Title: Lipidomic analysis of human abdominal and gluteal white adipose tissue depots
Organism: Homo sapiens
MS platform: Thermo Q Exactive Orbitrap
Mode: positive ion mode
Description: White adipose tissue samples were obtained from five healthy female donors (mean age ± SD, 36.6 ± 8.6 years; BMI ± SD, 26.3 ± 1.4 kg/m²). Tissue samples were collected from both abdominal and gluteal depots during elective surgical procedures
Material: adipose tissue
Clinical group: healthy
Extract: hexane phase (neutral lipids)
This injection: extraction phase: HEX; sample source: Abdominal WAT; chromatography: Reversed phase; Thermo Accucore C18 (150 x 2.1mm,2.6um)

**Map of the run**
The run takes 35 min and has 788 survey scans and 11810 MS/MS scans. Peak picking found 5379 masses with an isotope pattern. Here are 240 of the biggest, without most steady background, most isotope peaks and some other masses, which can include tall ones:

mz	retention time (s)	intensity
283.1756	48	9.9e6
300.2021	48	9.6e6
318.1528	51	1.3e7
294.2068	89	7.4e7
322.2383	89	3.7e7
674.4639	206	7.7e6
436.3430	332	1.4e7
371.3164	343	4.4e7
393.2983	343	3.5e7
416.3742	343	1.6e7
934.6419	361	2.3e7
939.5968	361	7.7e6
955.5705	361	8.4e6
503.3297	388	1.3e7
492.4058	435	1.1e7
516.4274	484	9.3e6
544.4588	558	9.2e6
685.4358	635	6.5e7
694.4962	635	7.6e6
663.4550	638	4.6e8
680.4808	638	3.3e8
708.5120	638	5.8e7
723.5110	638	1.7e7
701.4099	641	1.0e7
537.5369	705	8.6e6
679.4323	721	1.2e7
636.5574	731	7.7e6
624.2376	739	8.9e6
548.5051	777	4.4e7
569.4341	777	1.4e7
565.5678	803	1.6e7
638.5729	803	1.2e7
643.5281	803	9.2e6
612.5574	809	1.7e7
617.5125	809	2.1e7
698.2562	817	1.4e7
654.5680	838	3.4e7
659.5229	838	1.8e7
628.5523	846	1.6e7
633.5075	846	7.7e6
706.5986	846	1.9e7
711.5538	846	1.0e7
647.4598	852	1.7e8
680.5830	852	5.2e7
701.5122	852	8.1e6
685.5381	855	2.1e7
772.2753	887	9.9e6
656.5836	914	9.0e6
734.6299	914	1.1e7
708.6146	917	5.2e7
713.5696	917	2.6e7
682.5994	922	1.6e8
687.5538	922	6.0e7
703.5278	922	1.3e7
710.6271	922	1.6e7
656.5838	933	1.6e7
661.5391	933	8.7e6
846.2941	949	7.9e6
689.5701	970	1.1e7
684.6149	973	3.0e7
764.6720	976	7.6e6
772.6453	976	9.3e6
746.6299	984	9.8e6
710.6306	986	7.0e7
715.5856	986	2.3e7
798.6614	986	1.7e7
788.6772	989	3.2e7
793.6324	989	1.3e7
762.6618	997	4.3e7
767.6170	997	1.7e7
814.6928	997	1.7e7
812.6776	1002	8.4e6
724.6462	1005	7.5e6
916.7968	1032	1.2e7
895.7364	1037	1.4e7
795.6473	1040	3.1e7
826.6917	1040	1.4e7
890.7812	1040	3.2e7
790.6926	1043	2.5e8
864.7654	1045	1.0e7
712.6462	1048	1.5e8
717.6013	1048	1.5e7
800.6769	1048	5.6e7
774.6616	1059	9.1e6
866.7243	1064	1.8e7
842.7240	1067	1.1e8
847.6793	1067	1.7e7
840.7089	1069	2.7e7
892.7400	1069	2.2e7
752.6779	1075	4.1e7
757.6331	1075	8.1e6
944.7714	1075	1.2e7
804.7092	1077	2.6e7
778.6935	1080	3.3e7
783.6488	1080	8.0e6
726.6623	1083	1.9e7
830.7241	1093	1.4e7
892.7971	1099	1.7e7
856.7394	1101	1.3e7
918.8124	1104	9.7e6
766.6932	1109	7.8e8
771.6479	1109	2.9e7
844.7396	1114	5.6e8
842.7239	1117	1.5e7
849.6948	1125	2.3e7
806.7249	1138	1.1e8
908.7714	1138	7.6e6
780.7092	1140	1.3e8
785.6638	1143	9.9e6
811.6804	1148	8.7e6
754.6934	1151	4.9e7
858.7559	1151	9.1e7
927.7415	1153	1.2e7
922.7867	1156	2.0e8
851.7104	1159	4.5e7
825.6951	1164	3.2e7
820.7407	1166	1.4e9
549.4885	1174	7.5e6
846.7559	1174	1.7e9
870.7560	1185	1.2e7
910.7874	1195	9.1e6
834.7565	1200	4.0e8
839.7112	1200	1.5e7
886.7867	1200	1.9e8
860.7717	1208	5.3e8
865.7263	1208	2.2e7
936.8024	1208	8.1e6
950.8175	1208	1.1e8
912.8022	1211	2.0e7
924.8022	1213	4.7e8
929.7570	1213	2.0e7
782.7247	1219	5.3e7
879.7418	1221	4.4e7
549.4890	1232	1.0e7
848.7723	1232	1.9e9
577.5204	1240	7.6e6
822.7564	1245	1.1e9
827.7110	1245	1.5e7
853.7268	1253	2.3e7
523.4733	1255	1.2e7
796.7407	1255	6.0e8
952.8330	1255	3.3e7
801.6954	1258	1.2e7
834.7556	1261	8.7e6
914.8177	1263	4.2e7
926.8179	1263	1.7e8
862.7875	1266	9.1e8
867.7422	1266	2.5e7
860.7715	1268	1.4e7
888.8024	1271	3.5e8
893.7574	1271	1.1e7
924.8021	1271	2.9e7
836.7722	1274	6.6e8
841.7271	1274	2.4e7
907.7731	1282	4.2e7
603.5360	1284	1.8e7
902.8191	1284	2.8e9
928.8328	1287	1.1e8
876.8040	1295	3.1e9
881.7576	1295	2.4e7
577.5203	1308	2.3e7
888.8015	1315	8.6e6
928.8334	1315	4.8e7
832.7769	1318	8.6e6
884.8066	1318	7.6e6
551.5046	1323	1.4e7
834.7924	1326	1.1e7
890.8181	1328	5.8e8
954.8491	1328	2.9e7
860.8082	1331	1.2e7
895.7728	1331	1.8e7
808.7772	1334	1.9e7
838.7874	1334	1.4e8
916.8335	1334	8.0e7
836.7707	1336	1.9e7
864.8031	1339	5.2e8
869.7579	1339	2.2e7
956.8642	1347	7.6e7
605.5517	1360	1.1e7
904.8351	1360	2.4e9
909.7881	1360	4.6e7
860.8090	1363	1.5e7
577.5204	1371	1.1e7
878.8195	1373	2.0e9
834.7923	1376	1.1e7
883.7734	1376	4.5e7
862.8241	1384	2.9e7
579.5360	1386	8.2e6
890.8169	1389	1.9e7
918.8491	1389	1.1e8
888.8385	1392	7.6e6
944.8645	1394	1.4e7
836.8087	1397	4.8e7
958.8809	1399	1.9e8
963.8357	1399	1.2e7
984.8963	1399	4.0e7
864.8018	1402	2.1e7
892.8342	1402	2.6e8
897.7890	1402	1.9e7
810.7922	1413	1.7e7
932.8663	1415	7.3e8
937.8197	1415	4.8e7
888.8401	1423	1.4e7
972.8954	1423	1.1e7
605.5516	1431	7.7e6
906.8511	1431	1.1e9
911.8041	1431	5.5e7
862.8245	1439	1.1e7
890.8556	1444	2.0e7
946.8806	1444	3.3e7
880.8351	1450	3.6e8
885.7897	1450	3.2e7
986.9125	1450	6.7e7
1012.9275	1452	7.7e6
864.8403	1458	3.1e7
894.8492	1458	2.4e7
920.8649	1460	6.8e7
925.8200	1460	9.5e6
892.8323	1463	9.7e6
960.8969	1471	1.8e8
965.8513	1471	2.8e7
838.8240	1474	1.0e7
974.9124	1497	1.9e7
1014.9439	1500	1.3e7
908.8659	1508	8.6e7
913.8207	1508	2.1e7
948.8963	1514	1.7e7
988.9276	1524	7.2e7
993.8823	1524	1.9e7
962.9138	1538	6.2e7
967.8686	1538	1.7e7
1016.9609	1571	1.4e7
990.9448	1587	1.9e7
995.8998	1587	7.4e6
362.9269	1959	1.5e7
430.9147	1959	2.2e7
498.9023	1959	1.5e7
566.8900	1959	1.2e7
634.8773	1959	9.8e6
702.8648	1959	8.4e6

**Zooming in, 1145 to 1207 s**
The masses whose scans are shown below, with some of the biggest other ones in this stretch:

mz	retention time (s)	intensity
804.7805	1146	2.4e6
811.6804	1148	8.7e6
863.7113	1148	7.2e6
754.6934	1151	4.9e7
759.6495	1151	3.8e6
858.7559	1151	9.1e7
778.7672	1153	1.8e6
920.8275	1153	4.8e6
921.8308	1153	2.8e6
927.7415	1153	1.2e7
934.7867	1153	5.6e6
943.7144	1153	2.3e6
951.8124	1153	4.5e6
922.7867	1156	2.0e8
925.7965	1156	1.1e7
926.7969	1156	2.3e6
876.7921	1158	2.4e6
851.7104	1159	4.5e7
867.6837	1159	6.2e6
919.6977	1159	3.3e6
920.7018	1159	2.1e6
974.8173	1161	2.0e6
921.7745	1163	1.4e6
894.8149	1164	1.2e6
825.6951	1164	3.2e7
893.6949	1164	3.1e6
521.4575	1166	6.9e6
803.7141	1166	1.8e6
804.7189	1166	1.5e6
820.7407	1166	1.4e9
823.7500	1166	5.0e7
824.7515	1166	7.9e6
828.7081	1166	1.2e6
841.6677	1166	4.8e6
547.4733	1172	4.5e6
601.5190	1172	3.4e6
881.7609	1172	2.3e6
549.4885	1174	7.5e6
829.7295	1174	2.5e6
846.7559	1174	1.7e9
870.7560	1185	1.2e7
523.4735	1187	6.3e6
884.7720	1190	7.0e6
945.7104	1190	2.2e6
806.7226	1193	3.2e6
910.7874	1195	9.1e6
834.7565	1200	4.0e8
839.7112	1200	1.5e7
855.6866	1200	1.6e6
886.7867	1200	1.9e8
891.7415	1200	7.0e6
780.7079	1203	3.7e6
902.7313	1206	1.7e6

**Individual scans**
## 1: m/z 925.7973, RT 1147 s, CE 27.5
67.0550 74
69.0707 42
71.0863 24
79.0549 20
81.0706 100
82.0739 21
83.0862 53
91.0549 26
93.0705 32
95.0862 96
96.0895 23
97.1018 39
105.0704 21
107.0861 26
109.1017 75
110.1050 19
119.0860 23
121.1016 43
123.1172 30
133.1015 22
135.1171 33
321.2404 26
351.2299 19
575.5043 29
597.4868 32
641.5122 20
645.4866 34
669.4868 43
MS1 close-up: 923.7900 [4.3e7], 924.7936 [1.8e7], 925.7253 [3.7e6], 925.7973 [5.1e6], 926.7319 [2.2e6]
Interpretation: Ion formula C58H105N2O6+; adduct and structure open. Another ion of the same compound would help confirm this.
Peak assignments:
- 67.0550: C5H7+
- 69.0707: C5H9+
- 71.0863: C5H11+
- 79.0549: C6H7+
- 81.0706: C6H9+
- 83.0862: C6H11+
- 91.0549: C7H7+
- 93.0705: C7H9+
- 95.0862: C7H11+
- 97.1018: C7H13+
- 105.0704: C8H9+
- 107.0861: C8H11+
- 109.1017: C8H13+
- 119.0860: C9H11+
- 133.1015: C10H13+
- 321.2404: C15H33N2O5+
- 351.2299: C19H31N2O4+
- 597.4868: C34H65N2O6+
- 645.4866: C38H65N2O6+

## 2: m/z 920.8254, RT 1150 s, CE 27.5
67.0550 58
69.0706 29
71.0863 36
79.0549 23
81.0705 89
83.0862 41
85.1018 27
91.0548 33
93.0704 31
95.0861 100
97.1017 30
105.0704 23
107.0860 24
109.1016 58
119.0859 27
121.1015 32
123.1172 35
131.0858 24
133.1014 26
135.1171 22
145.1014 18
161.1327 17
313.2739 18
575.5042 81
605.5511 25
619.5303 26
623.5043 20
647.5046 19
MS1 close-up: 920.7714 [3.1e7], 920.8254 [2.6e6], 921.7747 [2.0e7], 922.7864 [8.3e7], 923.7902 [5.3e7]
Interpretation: Best ion formula, uncertain: C57H110NO7+. The spectrum may be mixed.
Peak assignments:
- 67.0550: C5H7+
- 69.0706: C5H9+
- 71.0863: C5H11+
- 79.0549: C6H7+
- 81.0705: C6H9+
- 83.0862: C6H11+
- 85.1018: C6H13+
- 91.0548: C7H7+
- 93.0704: C7H9+
- 95.0861: C7H11+
- 97.1017: C7H13+
- 105.0704: C8H9+
- 107.0860: C8H11+
- 109.1016: C8H13+
- 119.0859: C9H11+
- 131.0858: C10H11+
- 133.1014: C10H13+
- 145.1014: C11H13+
- 161.1327: C12H17+
- 575.5042: C37H67O4+

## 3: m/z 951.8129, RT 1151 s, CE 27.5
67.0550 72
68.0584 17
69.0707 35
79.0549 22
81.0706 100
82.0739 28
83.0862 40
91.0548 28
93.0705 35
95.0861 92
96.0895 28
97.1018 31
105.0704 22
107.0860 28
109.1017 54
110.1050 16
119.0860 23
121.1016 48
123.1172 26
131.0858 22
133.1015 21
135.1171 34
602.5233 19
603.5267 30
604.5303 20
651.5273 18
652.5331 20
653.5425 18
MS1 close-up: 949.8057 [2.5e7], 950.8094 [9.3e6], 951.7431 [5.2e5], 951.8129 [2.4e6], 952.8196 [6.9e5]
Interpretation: Ion formula C60H107N2O6+; adduct and structure open. Another ion of the same compound would help confirm this.
Peak assignments:
- 67.0550: C5H7+
- 69.0707: C5H9+
- 79.0549: C6H7+
- 81.0706: C6H9+
- 83.0862: C6H11+
- 91.0548: C7H7+
- 93.0705: C7H9+
- 95.0861: C7H11+
- 97.1018: C7H13+
- 105.0704: C8H9+
- 107.0860: C8H11+
- 109.1017: C8H13+
- 119.0860: C9H11+
- 131.0858: C10H11+
- 133.1015: C10H13+
- 603.5267: C41H67N2O+
- 651.5273: C42H69NO4+•
- 652.5331: C42H70NO4+
- 653.5425: C42H71NO4+•

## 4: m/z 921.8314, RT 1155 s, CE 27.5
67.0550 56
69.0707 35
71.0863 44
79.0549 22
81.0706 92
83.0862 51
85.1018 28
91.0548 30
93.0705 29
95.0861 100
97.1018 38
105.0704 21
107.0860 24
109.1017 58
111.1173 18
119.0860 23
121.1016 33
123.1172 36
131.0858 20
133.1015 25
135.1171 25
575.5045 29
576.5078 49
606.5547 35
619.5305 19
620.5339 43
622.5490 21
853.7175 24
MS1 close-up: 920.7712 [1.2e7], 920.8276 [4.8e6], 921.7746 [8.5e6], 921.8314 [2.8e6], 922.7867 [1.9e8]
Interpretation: Best ion formula, uncertain: C57H110NO7+. The spectrum may be mixed.

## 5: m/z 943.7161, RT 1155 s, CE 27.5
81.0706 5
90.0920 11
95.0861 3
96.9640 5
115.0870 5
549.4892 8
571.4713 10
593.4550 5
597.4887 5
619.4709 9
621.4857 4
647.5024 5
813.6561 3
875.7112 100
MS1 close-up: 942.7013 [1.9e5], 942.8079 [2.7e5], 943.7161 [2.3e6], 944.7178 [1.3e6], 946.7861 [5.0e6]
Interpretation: Ion formula C59H100KO6+; adduct and structure open. Another ion of the same compound would help confirm this.

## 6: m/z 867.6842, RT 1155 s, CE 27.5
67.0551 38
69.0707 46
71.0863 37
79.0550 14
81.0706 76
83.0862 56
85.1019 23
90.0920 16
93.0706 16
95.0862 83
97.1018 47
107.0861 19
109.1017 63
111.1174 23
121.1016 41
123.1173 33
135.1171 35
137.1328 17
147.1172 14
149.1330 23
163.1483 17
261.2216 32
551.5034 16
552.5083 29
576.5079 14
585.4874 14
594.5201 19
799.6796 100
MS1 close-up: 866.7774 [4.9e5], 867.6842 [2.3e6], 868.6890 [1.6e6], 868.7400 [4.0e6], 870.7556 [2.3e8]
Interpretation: Best ion formula, uncertain: C53H96KO6+. Another ion of the same compound would help confirm this.
Peak assignments:
- 67.0551: C5H7+
- 69.0707: C5H9+
- 71.0863: C5H11+
- 79.0550: C6H7+
- 81.0706: C6H9+
- 83.0862: C6H11+
- 85.1019: C6H13+
- 93.0706: C7H9+
- 95.0862: C7H11+
- 97.1018: C7H13+
- 107.0861: C8H11+
- 109.1017: C8H13+
- 111.1174: C8H15+
- 137.1328: C10H17+
- 147.1172: C11H15+
- 149.1330: C11H17+
- 163.1483: C12H19+
- 576.5079: C39H69K+•

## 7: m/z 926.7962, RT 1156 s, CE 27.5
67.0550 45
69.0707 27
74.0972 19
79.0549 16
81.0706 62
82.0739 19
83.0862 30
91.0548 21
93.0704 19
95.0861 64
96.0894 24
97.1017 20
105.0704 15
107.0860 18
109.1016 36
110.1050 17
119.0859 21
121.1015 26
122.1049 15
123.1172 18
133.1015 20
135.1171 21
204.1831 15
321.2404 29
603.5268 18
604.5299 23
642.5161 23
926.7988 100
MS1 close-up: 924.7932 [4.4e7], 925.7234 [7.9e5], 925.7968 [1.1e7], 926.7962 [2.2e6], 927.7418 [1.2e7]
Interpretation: Small ions: 133.1015 C10H13+, 119.0859 C9H11+, 109.1016 C8H13+, 107.0860 C8H11+, 105.0704 C8H9+, 97.1017 C7H13+, 95.0861 C7H11+, 93.0704 C7H9+, 91.0548 C7H7+, 83.0862 C6H11+, 81.0706 C6H9+, 79.0549 C6H7+, 74.0972 C4H12N+, 69.0707 C5H9+, 67.0550 C5H7+. Commonly read as 91.0548 (benzyl or tropylium), though other structures fit.

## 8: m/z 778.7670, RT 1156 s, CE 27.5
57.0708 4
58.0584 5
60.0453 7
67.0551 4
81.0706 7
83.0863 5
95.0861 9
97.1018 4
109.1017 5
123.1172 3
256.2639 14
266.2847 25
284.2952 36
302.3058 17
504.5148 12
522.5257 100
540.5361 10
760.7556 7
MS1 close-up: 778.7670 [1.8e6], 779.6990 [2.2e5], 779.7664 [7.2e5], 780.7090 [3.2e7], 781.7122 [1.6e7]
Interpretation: C50H100NO4+; most likely C50H99NO4 as [M+H]+. No structure assigned. Likely class: Fatty Acyls.
Peak assignments:
- 60.0453: C2H6NO+
- 67.0551: C5H7+
- 81.0706: C6H9+
- 83.0863: C6H11+
- 95.0861: C7H11+
- 97.1018: C7H13+
- 109.1017: C8H13+
- 256.2639: C16H34NO+
- 266.2847: C18H36N+
- 284.2952: C18H38NO+
- 302.3058: C18H40NO2+
- 504.5148: C34H66NO+
- 522.5257: C34H68NO2+
- 540.5361: C34H70NO3+
- 760.7556: C50H98NO3+
Ranked candidates for C50H99NO4 [M+H]+:
- CCCCCCCCCCCCCCCC(=O)NC(COC(=O)CCCCCCCCCCCCCCC)C(O)CCCCCCCCCCCCCCC (in silico): 20%
- something else: 80%

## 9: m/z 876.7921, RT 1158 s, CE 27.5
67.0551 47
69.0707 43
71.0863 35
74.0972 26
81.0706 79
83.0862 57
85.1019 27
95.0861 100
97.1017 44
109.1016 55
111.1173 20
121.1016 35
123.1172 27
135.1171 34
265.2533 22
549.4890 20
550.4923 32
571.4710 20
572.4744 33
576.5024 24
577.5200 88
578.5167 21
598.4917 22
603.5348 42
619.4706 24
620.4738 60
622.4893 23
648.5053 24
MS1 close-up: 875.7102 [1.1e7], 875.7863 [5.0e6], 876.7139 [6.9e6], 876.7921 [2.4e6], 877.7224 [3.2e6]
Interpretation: Best ion formula, uncertain: C55H104NO6+. What was isolated is the M+2 isotope of that ion. The spectrum may be mixed.

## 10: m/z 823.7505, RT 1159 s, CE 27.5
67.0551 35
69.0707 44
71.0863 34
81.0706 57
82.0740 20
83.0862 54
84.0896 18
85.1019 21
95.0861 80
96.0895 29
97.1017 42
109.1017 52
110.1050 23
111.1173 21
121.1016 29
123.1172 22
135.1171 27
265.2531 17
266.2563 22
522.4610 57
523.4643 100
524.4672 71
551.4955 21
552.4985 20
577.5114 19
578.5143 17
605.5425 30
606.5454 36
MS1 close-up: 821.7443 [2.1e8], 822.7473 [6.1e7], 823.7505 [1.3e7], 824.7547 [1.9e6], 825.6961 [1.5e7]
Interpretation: Ion formula C50H99N2O6+; adduct and structure open. Another ion of the same compound would help confirm this.
Peak assignments:
- 67.0551: C5H7+
- 69.0707: C5H9+
- 71.0863: C5H11+
- 81.0706: C6H9+
- 83.0862: C6H11+
- 85.1019: C6H13+
- 95.0861: C7H11+
- 97.1017: C7H13+
- 109.1017: C8H13+
- 111.1173: C8H15+
- 265.2531: C18H33O+
- 577.5114: C36H67NO4+•
- 605.5425: C38H71NO4+•

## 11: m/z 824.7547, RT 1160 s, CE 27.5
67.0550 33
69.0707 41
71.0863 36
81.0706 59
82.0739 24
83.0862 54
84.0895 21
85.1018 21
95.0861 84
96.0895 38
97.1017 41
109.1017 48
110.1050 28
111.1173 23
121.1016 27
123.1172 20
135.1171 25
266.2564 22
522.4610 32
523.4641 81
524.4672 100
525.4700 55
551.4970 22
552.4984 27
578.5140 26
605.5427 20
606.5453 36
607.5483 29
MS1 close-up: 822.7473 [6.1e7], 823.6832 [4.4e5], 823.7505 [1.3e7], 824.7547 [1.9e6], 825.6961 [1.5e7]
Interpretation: Small ions: 111.1173 C8H15+, 109.1017 C8H13+, 97.1017 C7H13+, 95.0861 C7H11+, 85.1018 C6H13+, 83.0862 C6H11+, 81.0706 C6H9+, 71.0863 C5H11+, 69.0707 C5H9+, 67.0550 C5H7+.

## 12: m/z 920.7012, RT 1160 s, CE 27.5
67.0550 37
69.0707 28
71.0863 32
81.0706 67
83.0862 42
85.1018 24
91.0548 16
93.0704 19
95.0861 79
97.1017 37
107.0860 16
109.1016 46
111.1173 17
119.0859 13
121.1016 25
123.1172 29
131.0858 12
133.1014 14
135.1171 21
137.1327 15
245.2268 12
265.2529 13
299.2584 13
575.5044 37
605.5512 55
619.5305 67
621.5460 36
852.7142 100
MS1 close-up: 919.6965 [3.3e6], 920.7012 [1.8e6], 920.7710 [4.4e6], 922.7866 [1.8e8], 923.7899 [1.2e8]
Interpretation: Small ions: 137.1327 C10H17+, 133.1014 C10H13+, 131.0858 C10H11+, 119.0859 C9H11+, 111.1173 C8H15+, 109.1016 C8H13+, 107.0860 C8H11+, 97.1017 C7H13+, 95.0861 C7H11+, 93.0704 C7H9+, 91.0548 C7H7+, 85.1018 C6H13+, 83.0862 C6H11+, 81.0706 C6H9+, 71.0863 C5H11+, 69.0707 C5H9+, 67.0550 C5H7+. Commonly read as 91.0548 (benzyl or tropylium), though other structures fit. The spectrum may be mixed.

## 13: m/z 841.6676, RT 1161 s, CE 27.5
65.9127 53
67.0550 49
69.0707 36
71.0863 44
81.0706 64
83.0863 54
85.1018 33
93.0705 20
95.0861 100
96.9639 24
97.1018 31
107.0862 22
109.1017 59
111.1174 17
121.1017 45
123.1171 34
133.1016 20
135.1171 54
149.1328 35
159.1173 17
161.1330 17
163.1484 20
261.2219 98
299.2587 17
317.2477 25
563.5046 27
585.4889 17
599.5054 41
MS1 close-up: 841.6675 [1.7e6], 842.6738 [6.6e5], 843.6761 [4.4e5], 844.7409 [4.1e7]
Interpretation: Best ion formula, uncertain: C51H94KO6+.
Peak assignments:
- 67.0550: C5H7+
- 69.0707: C5H9+
- 71.0863: C5H11+
- 81.0706: C6H9+
- 83.0863: C6H11+
- 85.1018: C6H13+
- 93.0705: C7H9+
- 95.0861: C7H11+
- 97.1018: C7H13+
- 107.0862: C8H11+
- 109.1017: C8H13+
- 111.1174: C8H15+
- 133.1016: C10H13+
- 149.1328: C11H17+
- 159.1173: C12H15+
- 161.1330: C12H17+
- 163.1484: C12H19+
- 261.2219: C18H29O+
- 299.2587: C18H35O3+
- 563.5046: C36H67O4+
- 585.4889: C38H65O4+
- 599.5054: C39H67O4+

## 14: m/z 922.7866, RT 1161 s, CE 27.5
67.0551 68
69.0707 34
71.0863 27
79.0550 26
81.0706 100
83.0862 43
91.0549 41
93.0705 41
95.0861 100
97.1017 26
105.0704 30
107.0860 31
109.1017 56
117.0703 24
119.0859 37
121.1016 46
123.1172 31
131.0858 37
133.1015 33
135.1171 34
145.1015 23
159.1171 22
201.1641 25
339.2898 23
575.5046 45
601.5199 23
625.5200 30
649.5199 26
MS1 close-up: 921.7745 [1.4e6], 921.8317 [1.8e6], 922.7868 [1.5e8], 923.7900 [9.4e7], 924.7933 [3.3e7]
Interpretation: Comes out with scan 5, and together they fit one molecule, C59H100O6, as [M+K]+ there and [M+NH4]+ here. Level 3: TG 56:7 | C59H100O6 | [M+NH4]+. Sum composition; the individual chains are not resolved.
Peak assignments:
- 67.0551: C5H7+
- 69.0707: C5H9+
- 71.0863: C5H11+
- 79.0550: C6H7+
- 81.0706: C6H9+
- 83.0862: C6H11+
- 91.0549: C7H7+
- 93.0705: C7H9+
- 95.0861: C7H11+
- 97.1017: C7H13+
- 105.0704: C8H9+
- 107.0860: C8H11+
- 109.1017: C8H13+
- 117.0703: C9H9+
- 119.0859: C9H11+
- 131.0858: C10H11+
- 133.1015: C10H13+
- 145.1015: C11H13+
- 159.1171: C12H15+
- 201.1641: C15H21+
- 575.5046: C37H67O4+
- 601.5199: C39H69O4+
- 625.5200: C41H69O4+

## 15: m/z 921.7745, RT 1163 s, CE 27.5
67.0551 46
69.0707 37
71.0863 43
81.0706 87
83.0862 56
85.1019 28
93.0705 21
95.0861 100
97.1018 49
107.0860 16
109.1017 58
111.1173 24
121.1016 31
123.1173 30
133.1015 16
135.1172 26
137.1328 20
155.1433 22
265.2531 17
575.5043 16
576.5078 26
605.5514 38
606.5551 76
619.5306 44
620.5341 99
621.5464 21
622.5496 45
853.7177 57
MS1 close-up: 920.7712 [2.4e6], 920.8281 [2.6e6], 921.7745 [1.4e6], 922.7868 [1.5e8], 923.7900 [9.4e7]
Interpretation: Ion formula C59H102NO6+; adduct and structure open. Likely class: Glycerolipids. What was isolated is the M+1 isotope of that ion. The spectrum may be mixed.

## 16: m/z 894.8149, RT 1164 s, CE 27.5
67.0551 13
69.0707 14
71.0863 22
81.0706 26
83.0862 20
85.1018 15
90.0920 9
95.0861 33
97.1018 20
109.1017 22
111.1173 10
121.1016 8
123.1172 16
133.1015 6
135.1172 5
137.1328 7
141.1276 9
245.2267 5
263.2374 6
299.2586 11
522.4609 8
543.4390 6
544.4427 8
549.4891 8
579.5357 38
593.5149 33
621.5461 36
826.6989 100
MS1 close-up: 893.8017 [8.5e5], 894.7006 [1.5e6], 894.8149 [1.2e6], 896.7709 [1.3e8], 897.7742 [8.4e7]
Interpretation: Ion formula C55H108NO7+; adduct and structure open. Likely class: Glycerolipids. The spectrum may be mixed.
Peak assignments:
- 67.0551: C5H7+
- 69.0707: C5H9+
- 71.0863: C5H11+
- 81.0706: C6H9+
- 83.0862: C6H11+
- 85.1018: C6H13+
- 95.0861: C7H11+
- 97.1018: C7H13+
- 109.1017: C8H13+
- 111.1173: C8H15+
- 133.1015: C10H13+
- 137.1328: C10H17+
- 141.1276: C9H17O+
- 245.2267: C18H29+
- 263.2374: C18H31O+
- 299.2586: C18H35O3+
- 549.4891: C35H65O4+
- 579.5357: C37H71O4+
- 593.5149: C37H69O5+

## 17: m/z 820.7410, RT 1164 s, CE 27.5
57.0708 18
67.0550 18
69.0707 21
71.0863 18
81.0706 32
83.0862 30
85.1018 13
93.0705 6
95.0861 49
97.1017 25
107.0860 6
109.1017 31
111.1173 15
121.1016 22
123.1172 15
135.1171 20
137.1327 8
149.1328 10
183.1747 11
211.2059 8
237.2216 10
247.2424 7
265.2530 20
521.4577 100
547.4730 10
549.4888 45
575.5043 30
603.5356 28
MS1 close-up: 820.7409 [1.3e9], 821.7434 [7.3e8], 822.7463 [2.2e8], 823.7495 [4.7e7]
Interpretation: Elutes with scan 13, and the two masses fit one molecule, C51H94O6, as [M+K]+ there and [M+NH4]+ here. [M+NH4]+ of TG 48:2, C51H94O6 (rule-based lipid annotation). Only the total of carbons and double bonds is known.
Peak assignments:
- 57.0708: C4H9+
- 67.0550: C5H7+
- 69.0707: C5H9+
- 71.0863: C5H11+
- 81.0706: C6H9+
- 83.0862: C6H11+
- 85.1018: C6H13+
- 93.0705: C7H9+
- 95.0861: C7H11+
- 97.1017: C7H13+
- 107.0860: C8H11+
- 109.1017: C8H13+
- 111.1173: C8H15+
- 137.1327: C10H17+
- 149.1328: C11H17+
- 183.1747: C12H23O+
- 211.2059: C14H27O+
- 237.2216: C16H29O+
- 247.2424: C18H31+
- 265.2530: C18H33O+
- 521.4577: C33H61O4+
- 547.4730: C35H63O4+
- 549.4888: C35H65O4+
- 575.5043: C37H67O4+
- 603.5356: C39H71O4+

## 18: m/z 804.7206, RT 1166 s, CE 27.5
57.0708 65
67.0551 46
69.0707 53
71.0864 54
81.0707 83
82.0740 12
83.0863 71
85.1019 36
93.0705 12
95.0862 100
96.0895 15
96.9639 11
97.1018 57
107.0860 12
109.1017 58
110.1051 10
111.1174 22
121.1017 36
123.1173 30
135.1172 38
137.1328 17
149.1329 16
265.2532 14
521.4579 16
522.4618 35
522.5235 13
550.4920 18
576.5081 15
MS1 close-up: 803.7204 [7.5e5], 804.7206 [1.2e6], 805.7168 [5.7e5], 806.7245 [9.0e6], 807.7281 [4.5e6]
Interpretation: Best ion formula, uncertain: C51H95O6+.

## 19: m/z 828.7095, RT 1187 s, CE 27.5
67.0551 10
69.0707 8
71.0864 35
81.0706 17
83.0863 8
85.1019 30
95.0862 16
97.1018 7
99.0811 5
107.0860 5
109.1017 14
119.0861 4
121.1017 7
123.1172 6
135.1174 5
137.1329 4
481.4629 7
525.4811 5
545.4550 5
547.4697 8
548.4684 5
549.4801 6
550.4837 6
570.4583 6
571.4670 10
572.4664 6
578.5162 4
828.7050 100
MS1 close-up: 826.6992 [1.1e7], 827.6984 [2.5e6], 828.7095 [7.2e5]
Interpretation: Small ions: 137.1329 C10H17+, 119.0861 C9H11+, 109.1017 C8H13+, 107.0860 C8H11+, 99.0811 C6H11O+, 97.1018 C7H13+, 95.0862 C7H11+, 85.1019 C6H13+, 83.0863 C6H11+, 81.0706 C6H9+, 71.0864 C5H11+, 69.0707 C5H9+, 67.0551 C5H7+.

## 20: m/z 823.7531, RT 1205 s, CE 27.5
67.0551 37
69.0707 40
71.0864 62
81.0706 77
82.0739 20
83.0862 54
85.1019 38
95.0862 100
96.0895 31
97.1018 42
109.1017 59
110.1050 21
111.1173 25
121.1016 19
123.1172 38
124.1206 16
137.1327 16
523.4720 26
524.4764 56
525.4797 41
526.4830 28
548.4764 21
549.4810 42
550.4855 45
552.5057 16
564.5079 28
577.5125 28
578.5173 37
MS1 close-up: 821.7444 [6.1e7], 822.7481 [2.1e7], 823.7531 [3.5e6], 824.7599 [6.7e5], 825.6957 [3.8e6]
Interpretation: Ion formula C50H99N2O6+; adduct and structure open. Another ion of the same compound would help confirm this.
Peak assignments:
- 67.0551: C5H7+
- 69.0707: C5H9+
- 71.0864: C5H11+
- 81.0706: C6H9+
- 83.0862: C6H11+
- 85.1019: C6H13+
- 95.0862: C7H11+
- 97.1018: C7H13+
- 109.1017: C8H13+
- 111.1173: C8H15+
- 137.1327: C10H17+
- 550.4855: C34H64NO4+
- 578.5173: C36H68NO4+

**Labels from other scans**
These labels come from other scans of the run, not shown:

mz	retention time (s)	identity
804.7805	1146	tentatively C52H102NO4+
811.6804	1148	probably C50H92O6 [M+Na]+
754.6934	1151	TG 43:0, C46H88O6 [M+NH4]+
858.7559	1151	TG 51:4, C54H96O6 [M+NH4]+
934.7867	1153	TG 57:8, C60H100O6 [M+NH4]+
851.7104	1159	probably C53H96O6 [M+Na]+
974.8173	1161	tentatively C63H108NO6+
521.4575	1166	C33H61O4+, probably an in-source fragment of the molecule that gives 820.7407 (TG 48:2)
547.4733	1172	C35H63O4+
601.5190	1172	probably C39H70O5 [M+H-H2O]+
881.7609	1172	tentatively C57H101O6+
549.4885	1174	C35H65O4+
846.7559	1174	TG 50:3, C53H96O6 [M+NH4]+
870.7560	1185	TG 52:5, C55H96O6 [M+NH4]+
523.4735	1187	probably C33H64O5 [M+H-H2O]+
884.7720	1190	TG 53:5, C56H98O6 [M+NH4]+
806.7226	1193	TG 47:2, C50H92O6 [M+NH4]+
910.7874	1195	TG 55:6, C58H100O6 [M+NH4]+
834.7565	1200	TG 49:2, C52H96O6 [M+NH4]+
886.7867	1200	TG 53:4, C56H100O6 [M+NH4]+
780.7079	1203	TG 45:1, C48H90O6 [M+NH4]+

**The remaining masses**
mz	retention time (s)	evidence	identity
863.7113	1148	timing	probably [M+Na]+ of the molecule that gives 858.7559 (TG 51:4)
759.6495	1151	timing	probably [M+Na]+ of the molecule that gives 754.6934 (TG 43:0)
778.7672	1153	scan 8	probably C50H99NO4 [M+H]+
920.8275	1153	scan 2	tentatively C57H110NO7+ (the spectrum may be mixed)
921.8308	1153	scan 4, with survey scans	probably an isotope peak of 920.8275
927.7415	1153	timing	probably [M+Na]+ of the molecule that gives 922.7867 (TG 56:7)
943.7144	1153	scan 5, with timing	probably [M+K]+ of the molecule that gives 922.7867 (TG 56:7)
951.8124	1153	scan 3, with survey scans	probably an isotope peak of 948.8020, and not the ion that its scan alone suggests
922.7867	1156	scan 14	TG 56:7, C59H100O6 [M+NH4]+
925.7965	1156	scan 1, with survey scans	probably an isotope peak of 922.7867, and not the ion that its scan alone suggests
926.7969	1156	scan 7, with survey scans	probably an isotope peak of 922.7867
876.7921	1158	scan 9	perhaps an isotope peak of C55H104NO6+
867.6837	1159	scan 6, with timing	probably [M+K]+ of the molecule that gives 851.7104 (C53H96O6)
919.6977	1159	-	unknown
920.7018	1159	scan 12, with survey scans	probably an isotope peak of 919.6977
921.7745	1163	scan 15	perhaps an isotope peak of C59H102NO6+
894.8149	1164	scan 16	C55H108NO7+ (the spectrum may be mixed)
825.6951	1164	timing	probably [M+Na]+ of the molecule that gives 820.7407 (TG 48:2)
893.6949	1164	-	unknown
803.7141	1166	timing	probably [M+H]+ of the molecule that gives 820.7407 (TG 48:2)
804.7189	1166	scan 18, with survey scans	probably an isotope peak of 803.7141
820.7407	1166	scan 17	TG 48:2, C51H94O6 [M+NH4]+
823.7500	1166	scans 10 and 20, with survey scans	probably an isotope peak of 820.7407, and not the ion that its scan alone suggests
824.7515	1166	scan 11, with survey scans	probably an isotope peak of 820.7407
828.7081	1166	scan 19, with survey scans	probably an isotope peak of 825.6951
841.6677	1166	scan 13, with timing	probably [M+K]+ of the molecule that gives 820.7407 (TG 48:2)
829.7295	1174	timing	probably [M+H]+ of the molecule that gives 846.7559 (TG 50:3)
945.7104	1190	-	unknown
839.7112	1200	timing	probably [M+Na]+ of the molecule that gives 834.7565 (TG 49:2)
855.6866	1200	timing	probably [M+K]+ of the molecule that gives 834.7565 (TG 49:2)
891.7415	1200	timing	probably [M+Na]+ of the molecule that gives 886.7867 (TG 53:4)
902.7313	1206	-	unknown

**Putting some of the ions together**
- At 1151 s, 2 masses probably come from one molecule, TG 51:4 (C54H96O6): 858.7559 [M+NH4]+ and 863.7113 [M+Na]+.
- At 1151 s, 2 masses probably come from one molecule, TG 43:0 (C46H88O6): 754.6934 [M+NH4]+ and 759.6495 [M+Na]+.
- At 1156 s, 3 masses probably come from one molecule, TG 56:7 (C59H100O6): 922.7867 [M+NH4]+, 927.7415 [M+Na]+ and 943.7144 [M+K]+.
- At 1159 s, 2 masses probably come from one molecule, C53H96O6: 851.7104 [M+Na]+ and 867.6837 [M+K]+.
- At 1166 s, 5 masses probably come from one molecule, TG 48:2 (C51H94O6): 820.7407 [M+NH4]+, 803.7141 [M+H]+, 825.6951 [M+Na]+, 841.6677 [M+K]+ and 521.4575 fragment.
- At 1174 s, 2 masses probably come from one molecule, TG 50:3 (C53H96O6): 846.7559 [M+NH4]+ and 829.7295 [M+H]+.
- At 1200 s, 3 masses probably come from one molecule, TG 49:2 (C52H96O6): 834.7565 [M+NH4]+, 839.7112 [M+Na]+ and 855.6866 [M+K]+.
- At 1200 s, 2 masses probably come from one molecule, TG 53:4 (C56H100O6): 886.7867 [M+NH4]+ and 891.7415 [M+Na]+.